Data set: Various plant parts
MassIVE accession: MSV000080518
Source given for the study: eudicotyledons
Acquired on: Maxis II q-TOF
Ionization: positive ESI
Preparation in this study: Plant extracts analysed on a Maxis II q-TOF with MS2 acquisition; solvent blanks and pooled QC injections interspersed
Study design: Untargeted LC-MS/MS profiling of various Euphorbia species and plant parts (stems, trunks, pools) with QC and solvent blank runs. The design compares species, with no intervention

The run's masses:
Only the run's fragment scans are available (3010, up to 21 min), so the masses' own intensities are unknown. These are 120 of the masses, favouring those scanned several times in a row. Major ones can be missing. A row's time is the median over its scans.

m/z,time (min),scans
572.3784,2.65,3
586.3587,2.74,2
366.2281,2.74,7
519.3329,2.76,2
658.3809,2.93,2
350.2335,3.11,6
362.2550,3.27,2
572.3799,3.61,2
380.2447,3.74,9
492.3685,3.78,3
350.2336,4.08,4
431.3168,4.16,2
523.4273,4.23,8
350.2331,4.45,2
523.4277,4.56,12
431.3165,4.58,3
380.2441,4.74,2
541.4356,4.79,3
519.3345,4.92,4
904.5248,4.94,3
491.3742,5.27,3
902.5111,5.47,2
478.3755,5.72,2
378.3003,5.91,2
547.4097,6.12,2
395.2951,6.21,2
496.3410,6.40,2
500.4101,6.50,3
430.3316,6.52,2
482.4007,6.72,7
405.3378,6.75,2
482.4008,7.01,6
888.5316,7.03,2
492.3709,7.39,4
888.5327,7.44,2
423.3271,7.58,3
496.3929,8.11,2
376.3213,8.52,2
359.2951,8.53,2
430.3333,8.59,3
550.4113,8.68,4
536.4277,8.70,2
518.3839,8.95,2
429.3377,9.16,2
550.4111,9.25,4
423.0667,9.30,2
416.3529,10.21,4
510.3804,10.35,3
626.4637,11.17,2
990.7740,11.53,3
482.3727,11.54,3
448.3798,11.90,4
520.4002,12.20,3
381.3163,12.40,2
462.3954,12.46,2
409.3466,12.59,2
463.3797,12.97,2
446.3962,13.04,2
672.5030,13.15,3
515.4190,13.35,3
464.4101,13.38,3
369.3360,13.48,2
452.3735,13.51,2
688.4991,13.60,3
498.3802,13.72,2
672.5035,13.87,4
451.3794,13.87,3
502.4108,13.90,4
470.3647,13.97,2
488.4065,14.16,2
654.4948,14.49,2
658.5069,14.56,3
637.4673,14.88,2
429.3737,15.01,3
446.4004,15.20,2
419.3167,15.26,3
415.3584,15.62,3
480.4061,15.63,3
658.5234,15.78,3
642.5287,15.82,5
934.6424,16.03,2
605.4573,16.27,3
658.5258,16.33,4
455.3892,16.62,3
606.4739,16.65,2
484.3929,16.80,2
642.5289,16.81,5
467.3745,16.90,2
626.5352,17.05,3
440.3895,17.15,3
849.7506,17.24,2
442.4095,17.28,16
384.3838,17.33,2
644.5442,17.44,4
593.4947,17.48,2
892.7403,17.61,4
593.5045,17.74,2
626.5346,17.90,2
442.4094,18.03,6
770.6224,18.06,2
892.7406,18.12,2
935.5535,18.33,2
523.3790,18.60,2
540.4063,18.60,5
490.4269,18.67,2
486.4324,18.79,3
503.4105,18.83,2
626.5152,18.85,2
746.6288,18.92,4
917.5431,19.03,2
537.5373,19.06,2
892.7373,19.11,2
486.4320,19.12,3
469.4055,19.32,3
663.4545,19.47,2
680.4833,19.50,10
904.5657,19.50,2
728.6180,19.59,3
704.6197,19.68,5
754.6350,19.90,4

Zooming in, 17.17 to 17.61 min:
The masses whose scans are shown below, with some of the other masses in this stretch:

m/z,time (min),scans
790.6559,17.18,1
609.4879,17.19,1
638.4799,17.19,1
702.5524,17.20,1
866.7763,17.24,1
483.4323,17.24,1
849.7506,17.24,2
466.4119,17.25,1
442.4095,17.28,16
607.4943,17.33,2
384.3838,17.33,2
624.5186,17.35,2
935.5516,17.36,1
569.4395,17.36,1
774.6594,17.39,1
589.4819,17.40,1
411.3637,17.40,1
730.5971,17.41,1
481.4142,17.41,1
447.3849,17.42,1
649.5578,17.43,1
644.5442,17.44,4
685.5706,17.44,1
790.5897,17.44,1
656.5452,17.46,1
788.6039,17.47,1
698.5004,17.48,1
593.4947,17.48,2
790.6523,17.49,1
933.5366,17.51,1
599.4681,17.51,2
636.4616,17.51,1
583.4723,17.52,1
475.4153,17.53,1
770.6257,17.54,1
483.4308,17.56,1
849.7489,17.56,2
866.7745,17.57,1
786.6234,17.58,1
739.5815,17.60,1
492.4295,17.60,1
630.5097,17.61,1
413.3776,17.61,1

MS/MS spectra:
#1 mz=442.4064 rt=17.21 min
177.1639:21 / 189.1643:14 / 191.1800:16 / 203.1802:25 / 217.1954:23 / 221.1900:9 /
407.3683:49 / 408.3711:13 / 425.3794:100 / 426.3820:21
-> Tentative formulas, best first: C30H52NO+, score 0.81. Top candidate: [M+H]+ of C30H51NO. Assuming C30H52NO+: peaks explained: 425.3794 C30H49O+, 407.3683 C30H47+, 221.1900 C15H25O+, 217.1954 C16H25+, 203.1802 C15H23+, 191.1800 C14H23+, 189.1643 C14H21+, 177.1639 C13H21+. Mass differences fit NH3 to 425.3794, H2O + NH3 to 407.3683.

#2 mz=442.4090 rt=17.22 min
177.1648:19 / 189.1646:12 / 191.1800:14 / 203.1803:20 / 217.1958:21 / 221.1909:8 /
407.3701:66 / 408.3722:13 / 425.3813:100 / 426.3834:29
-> Tentative formulas, best first: C27H56NOS+, score 0.22. Mass differences fit NH3 to 425.3813, H2O + NH3 to 407.3701.

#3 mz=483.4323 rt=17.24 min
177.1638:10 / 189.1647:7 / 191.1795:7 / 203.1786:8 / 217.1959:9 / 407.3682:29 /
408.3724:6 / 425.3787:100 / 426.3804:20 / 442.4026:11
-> Ion formula probably C32H55N2O+. Estimated probability 0.55.
Annotated peaks: m/z 177.1638 C13H21+; m/z 189.1647 C14H21+; m/z 191.1795 C14H23+; m/z 203.1786 C15H23+; m/z 217.1959 C16H25+; m/z 407.3682 C30H47+; m/z 425.3787 C30H49O+; m/z 442.4026 C30H52NO+

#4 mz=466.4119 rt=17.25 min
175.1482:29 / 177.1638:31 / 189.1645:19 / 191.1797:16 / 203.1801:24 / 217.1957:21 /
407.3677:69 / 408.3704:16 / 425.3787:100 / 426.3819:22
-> No annotation.

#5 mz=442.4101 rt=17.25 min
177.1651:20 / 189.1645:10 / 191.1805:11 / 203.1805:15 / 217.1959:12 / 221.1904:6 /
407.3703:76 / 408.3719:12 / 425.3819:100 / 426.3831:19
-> Ion formula probably C31H53O+. What was isolated is the M+1 isotope of that ion.

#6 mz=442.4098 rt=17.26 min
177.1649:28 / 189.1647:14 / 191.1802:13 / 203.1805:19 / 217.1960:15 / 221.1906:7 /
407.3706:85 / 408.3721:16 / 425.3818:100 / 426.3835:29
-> Mass differences fit NH3 to 425.3818, H2O + NH3 to 407.3706.

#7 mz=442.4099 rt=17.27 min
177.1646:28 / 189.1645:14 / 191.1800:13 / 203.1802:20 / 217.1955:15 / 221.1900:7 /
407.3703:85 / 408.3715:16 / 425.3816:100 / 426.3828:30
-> Mass differences fit NH3 to 425.3816.

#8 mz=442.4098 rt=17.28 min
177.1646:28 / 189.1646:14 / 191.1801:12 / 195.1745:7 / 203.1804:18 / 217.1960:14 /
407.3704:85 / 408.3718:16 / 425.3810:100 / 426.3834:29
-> Mass differences fit NH3 to 425.3810, H2O + NH3 to 407.3704.

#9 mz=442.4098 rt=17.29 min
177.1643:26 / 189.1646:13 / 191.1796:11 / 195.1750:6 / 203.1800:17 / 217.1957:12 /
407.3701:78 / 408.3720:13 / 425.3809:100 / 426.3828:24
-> Mass differences fit NH3 to 425.3809.

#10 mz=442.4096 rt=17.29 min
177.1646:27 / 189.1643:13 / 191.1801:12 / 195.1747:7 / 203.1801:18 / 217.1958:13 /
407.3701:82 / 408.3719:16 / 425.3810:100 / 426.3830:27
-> Mass differences fit NH3 to 425.3810.

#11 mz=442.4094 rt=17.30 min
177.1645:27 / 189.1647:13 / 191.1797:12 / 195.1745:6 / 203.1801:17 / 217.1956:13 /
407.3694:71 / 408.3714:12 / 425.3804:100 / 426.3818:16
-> Tentative formulas, best first: C27H56NOS+, score 0.37.

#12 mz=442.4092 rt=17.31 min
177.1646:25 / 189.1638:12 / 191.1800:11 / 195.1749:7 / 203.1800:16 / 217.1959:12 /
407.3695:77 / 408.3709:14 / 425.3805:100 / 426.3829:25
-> Tentative formulas, best first: C27H56NOS+, score 0.23. Mass differences fit NH3 to 425.3805.

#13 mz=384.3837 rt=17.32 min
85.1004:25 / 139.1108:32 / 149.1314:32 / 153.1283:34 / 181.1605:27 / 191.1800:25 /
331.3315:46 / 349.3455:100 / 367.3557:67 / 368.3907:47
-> Mass differences fit NH3 to 367.3557, H2O + NH3 to 349.3455. By mass alone: 85.1004 C6H13+.

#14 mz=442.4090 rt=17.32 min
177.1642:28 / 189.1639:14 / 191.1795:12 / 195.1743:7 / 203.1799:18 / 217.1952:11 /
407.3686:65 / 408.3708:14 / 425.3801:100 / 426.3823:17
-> Tentative formulas, best first: C27H56NOS+, score 0.42.

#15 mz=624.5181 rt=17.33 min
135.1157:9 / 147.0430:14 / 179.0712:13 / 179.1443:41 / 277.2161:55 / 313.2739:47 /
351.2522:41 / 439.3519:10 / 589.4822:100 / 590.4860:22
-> Ion formula probably C37H70NO6+. This scan alone may not settle the call. Estimated probability 0.76.
Annotated peaks: m/z 147.0430 C9H7O2+; m/z 179.0712 C10H11O3+; m/z 277.2161 C18H29O2+; m/z 313.2739 C19H37O3+; m/z 351.2522 C21H35O4+; m/z 589.4822 C37H65O5+

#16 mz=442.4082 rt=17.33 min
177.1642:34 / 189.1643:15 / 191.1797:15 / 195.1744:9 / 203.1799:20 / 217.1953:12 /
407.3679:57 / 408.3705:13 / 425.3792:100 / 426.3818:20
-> No confident match or formula.

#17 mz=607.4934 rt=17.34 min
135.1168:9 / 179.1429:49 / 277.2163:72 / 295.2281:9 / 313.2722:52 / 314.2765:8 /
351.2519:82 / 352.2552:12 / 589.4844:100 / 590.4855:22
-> Ion formula probably C37H67O6+.
Annotated peaks: m/z 179.1429 C12H19O+; m/z 277.2163 C18H29O2+; m/z 295.2281 C18H31O3+; m/z 313.2722 C19H37O3+; m/z 351.2519 C21H35O4+; m/z 589.4844 C37H65O5+

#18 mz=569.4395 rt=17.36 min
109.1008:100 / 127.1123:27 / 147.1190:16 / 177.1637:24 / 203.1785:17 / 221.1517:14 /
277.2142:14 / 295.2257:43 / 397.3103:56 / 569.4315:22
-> Ion C40H57O2+, likely [M+H]+ of C40H56O2; structure open. Estimated probability 0.80. Class: Prenol lipids. This scan alone may not settle the call.
Structure candidates for C40H56O2 [M+H]+, most likely first: Zeaxanthin, CC(C=CC=C(C)C=CC1=C(C)CC(O)CC1(C)C)=CC=CC=C(C)C=CC=C(C)C=CC1=C(C)CC(O)CC1(C)C 26%; CC(C=CC=C(C)C=CC1=C(C)CCCC1(C)C)=CC=CC=C(C)C=CC=C(C)C1=CC2C(C)(C)CC(O)CC2(C)O1 4%; Cryptocapsin, CC(C=CC=C(C)C=CC(=O)C1(C)CC(O)CC1(C)C)=CC=CC=C(C)C=CC=C(C)C=CC1=C(C)CCCC1(C)C 3%; something else 67%
Annotated peaks: m/z 109.1008 C8H13+; m/z 127.1123 C8H15O+; m/z 177.1637 C13H21+; m/z 203.1785 C15H23+; m/z 397.3103 C27H41O2+; m/z 569.4315 precursor

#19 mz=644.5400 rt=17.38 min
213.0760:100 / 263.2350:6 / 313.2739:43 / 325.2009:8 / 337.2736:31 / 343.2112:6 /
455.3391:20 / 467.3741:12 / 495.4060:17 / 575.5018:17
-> Ion formula probably C42H71NNaO2+. Another ion of the same compound would help confirm this. Estimated probability 0.88.
Annotated peaks: m/z 213.0760 C11H12NNaO2+•; m/z 263.2350 C16H32NaO+; m/z 337.2736 C22H36NNa+•; m/z 575.5018 C38H66NNaO+•

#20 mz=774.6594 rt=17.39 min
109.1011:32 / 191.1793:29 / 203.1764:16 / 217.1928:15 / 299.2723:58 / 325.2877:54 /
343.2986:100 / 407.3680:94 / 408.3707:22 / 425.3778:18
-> Ion formula probably C48H88NO6+. Estimated probability 0.62.
Annotated peaks: m/z 109.1011 C8H13+; m/z 191.1793 C14H23+; m/z 299.2723 C22H35+; m/z 325.2877 C24H37+; m/z 343.2986 C24H39O+; m/z 407.3680 C30H47+; m/z 425.3778 C30H49O+

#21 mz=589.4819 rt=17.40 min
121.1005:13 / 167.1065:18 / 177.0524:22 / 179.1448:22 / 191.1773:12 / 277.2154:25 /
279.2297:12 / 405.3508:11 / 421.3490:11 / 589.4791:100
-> Not annotated.

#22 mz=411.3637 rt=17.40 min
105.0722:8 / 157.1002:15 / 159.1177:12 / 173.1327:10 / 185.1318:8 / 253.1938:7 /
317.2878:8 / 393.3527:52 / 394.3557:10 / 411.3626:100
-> Composition C29H47O+; not identified further. This scan alone may not settle the call. Estimated probability 0.90.
Structure candidates for C29H46O [M+H]+, most likely first: CC1(C)CCC2CCC3(C)C(=CCC4C5(C)CCC(=O)C(C)(C)C5CCC43C)C2C1 17%; CC1CCC2(C)CCC3(C)C(=CCC4C5(C)CCC(=O)C(C)C5CCC43C)C2C1C 4%; something else 79%
Annotated peaks: m/z 157.1002 C12H13+; m/z 159.1177 C12H15+; m/z 173.1327 C13H17+; m/z 185.1318 C14H17+; m/z 253.1938 C19H25+; m/z 393.3527 C29H45+; m/z 411.3626 precursor

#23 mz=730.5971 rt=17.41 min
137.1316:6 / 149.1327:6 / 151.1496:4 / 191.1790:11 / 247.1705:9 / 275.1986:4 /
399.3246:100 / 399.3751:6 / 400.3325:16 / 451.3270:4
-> Ion formula probably C45H80NO6+. Estimated probability 0.57.
Annotated peaks: m/z 137.1316 C10H17+; m/z 191.1790 C14H23+; m/z 247.1705 C16H23O2+; m/z 399.3246 C27H43O2+; m/z 400.3325 C27H44O2+•

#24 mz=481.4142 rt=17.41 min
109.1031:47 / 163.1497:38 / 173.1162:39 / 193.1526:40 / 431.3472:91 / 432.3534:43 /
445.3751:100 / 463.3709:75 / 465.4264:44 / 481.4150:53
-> Unassigned.

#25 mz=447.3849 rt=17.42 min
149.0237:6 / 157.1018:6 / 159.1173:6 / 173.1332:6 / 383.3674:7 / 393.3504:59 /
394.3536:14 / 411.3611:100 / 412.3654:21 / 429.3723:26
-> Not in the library, but it fragments like cholestan-6-oxo-3,5-diol (LMST01010126) (CC(C)CCCC(C)C1CCC2C3CC(=O)C4(O)CC(O)CCC4(C)C3CCC12C) offset by +28.0313 = +C2H4. Likely C29H50O3, observed as [M+H]+. The link is tentative.
Annotated peaks: m/z 157.1018 C12H13+; m/z 159.1173 C12H15+; m/z 173.1332 C13H17+; m/z 383.3674 C28H47+; m/z 393.3504 C29H45+; m/z 411.3611 C29H47O+; m/z 429.3723 C29H49O2+

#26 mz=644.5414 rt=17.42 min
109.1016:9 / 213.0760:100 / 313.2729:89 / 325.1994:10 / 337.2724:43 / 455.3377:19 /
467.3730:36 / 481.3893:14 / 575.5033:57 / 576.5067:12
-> By mass alone: 109.1016 C8H13+.

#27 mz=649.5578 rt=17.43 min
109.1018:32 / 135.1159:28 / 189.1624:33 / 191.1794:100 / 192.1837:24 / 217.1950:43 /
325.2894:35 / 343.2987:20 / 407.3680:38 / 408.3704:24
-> Ion formula probably C44H73O3+. Estimated probability 0.55.
Annotated peaks: m/z 109.1018 C8H13+; m/z 191.1794 C14H23+; m/z 217.1950 C16H25+; m/z 325.2894 C24H37+; m/z 343.2987 C24H39O+; m/z 407.3680 C30H47+

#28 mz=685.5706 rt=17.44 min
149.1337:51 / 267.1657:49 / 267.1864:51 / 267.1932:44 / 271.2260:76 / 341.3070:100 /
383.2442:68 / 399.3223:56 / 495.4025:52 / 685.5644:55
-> Not annotated.

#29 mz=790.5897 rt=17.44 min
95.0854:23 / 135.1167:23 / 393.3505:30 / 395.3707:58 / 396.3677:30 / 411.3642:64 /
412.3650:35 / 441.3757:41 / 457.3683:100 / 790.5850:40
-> By mass alone: 95.0854 C7H11+.

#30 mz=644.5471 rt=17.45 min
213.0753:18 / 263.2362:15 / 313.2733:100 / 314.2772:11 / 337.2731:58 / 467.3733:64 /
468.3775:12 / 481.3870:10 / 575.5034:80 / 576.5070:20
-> Ion formula probably C37H74NO7+.

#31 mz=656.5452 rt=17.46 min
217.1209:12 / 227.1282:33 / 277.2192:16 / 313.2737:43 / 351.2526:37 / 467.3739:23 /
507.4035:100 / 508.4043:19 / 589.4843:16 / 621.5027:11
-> Ion formula probably C38H74NO7+. This scan alone may not settle the call. Estimated probability 0.88.
Annotated peaks: m/z 227.1282 C12H19O4+; m/z 313.2737 C19H37O3+; m/z 351.2526 C21H35O4+; m/z 467.3739 C28H51O5+; m/z 589.4843 C37H65O5+

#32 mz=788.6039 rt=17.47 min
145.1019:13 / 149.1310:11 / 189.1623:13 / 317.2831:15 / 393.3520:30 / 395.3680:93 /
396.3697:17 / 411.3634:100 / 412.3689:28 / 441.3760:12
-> By mass alone: 145.1019 C11H13+.

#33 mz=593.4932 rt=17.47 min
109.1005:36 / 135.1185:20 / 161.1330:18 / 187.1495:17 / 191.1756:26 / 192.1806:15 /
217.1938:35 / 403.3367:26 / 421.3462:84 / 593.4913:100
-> Ion formula probably C40H65O3+. Another ion of the same compound would help confirm this. Estimated probability 0.63.
Annotated peaks: m/z 109.1005 C8H13+; m/z 217.1938 C16H25+; m/z 403.3367 C30H43+; m/z 421.3462 C30H45O+; m/z 593.4913 precursor

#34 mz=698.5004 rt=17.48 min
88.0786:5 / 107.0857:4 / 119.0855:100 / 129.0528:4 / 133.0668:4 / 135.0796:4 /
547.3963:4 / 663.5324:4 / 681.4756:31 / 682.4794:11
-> Ion formula probably C42H68NO7+. Estimated probability 0.72.
Structure candidates for C42H64O7 [M+NH4]+, most likely first: CCCCCCCCCCCCCCCCCC(=O)OCC(O)C1OC(c2ccc(C)c(C)c2)OC2COC(c3ccc(C)c(C)c3)OC21 27%; something else 73%
Annotated peaks: m/z 107.0857 C8H11+; m/z 119.0855 C9H11+; m/z 681.4756 C42H65O7+

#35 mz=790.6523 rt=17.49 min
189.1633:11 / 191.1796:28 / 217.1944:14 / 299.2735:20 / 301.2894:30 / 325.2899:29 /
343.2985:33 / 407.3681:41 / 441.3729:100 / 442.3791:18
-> Not annotated.

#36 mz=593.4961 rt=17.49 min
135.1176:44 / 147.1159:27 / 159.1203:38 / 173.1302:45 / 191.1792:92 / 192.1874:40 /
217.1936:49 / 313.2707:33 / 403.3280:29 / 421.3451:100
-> Unknown.

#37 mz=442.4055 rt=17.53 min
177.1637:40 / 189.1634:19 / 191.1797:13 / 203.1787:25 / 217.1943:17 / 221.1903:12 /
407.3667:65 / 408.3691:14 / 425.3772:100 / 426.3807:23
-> Ion C30H52NO+, likely [M+NH4]+ of C30H48O; structure open. This scan alone may not settle the call. Estimated probability 0.91.
Annotated peaks: m/z 177.1637 C13H21+; m/z 189.1634 C14H21+; m/z 191.1797 C14H23+; m/z 203.1787 C15H23+; m/z 217.1943 C16H25+; m/z 221.1903 C15H25O+; m/z 407.3667 C30H47+; m/z 425.3772 C30H49O+

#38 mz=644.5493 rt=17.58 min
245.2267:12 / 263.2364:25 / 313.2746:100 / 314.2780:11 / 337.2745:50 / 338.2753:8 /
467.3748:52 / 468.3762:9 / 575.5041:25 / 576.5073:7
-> Ion formula probably C37H74NO7+.
Annotated peaks: m/z 245.2267 C18H29+; m/z 263.2364 C18H31O+; m/z 313.2746 C19H37O3+; m/z 337.2745 C21H37O3+

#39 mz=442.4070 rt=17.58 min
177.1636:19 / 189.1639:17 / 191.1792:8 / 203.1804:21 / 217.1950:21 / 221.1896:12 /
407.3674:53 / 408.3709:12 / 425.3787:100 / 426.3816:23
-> Ion C30H52NO+, likely [M+NH4]+ of C30H48O; structure open. This scan alone may not settle the call. Estimated probability 0.80.
Annotated peaks: m/z 177.1636 C13H21+; m/z 189.1639 C14H21+; m/z 191.1792 C14H23+; m/z 203.1804 C15H23+; m/z 217.1950 C16H25+; m/z 221.1896 C15H25O+; m/z 407.3674 C30H47+; m/z 425.3787 C30H49O+

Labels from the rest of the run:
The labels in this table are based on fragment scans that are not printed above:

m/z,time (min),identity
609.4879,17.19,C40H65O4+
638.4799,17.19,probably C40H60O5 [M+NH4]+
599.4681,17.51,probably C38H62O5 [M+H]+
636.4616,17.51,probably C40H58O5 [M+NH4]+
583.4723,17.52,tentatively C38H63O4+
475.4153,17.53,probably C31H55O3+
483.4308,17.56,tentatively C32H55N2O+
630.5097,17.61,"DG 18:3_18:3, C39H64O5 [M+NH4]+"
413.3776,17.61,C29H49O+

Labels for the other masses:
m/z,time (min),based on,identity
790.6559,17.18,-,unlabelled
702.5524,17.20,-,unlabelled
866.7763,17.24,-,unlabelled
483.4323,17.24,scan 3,tentatively C32H55N2O+
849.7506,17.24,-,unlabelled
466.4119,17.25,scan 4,unlabelled
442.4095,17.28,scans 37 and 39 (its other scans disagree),probably C30H48O [M+NH4]+
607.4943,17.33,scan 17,tentatively C37H67O6+
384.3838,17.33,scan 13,unlabelled
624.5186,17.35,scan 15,tentatively C37H70NO6+
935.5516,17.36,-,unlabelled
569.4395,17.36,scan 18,probably C40H56O2 [M+H]+
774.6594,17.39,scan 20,tentatively C48H88NO6+
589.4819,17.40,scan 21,unlabelled
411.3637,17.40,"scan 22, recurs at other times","probably C29H47O+ (perhaps background, or a peak's tail)"
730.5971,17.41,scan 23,tentatively C45H80NO6+
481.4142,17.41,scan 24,unlabelled
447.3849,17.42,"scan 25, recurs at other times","probably C29H50O3 [M+H]+ (perhaps background, or a peak's tail)"
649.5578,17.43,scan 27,tentatively C44H73O3+
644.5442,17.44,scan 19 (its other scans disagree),tentatively C42H71NNaO2+
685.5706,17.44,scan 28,unlabelled
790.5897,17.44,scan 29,unlabelled
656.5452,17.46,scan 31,tentatively C38H74NO7+
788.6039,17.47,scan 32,unlabelled
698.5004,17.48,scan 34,tentatively C42H68NO7+
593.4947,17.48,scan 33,tentatively C40H65O3+
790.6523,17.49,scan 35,unlabelled
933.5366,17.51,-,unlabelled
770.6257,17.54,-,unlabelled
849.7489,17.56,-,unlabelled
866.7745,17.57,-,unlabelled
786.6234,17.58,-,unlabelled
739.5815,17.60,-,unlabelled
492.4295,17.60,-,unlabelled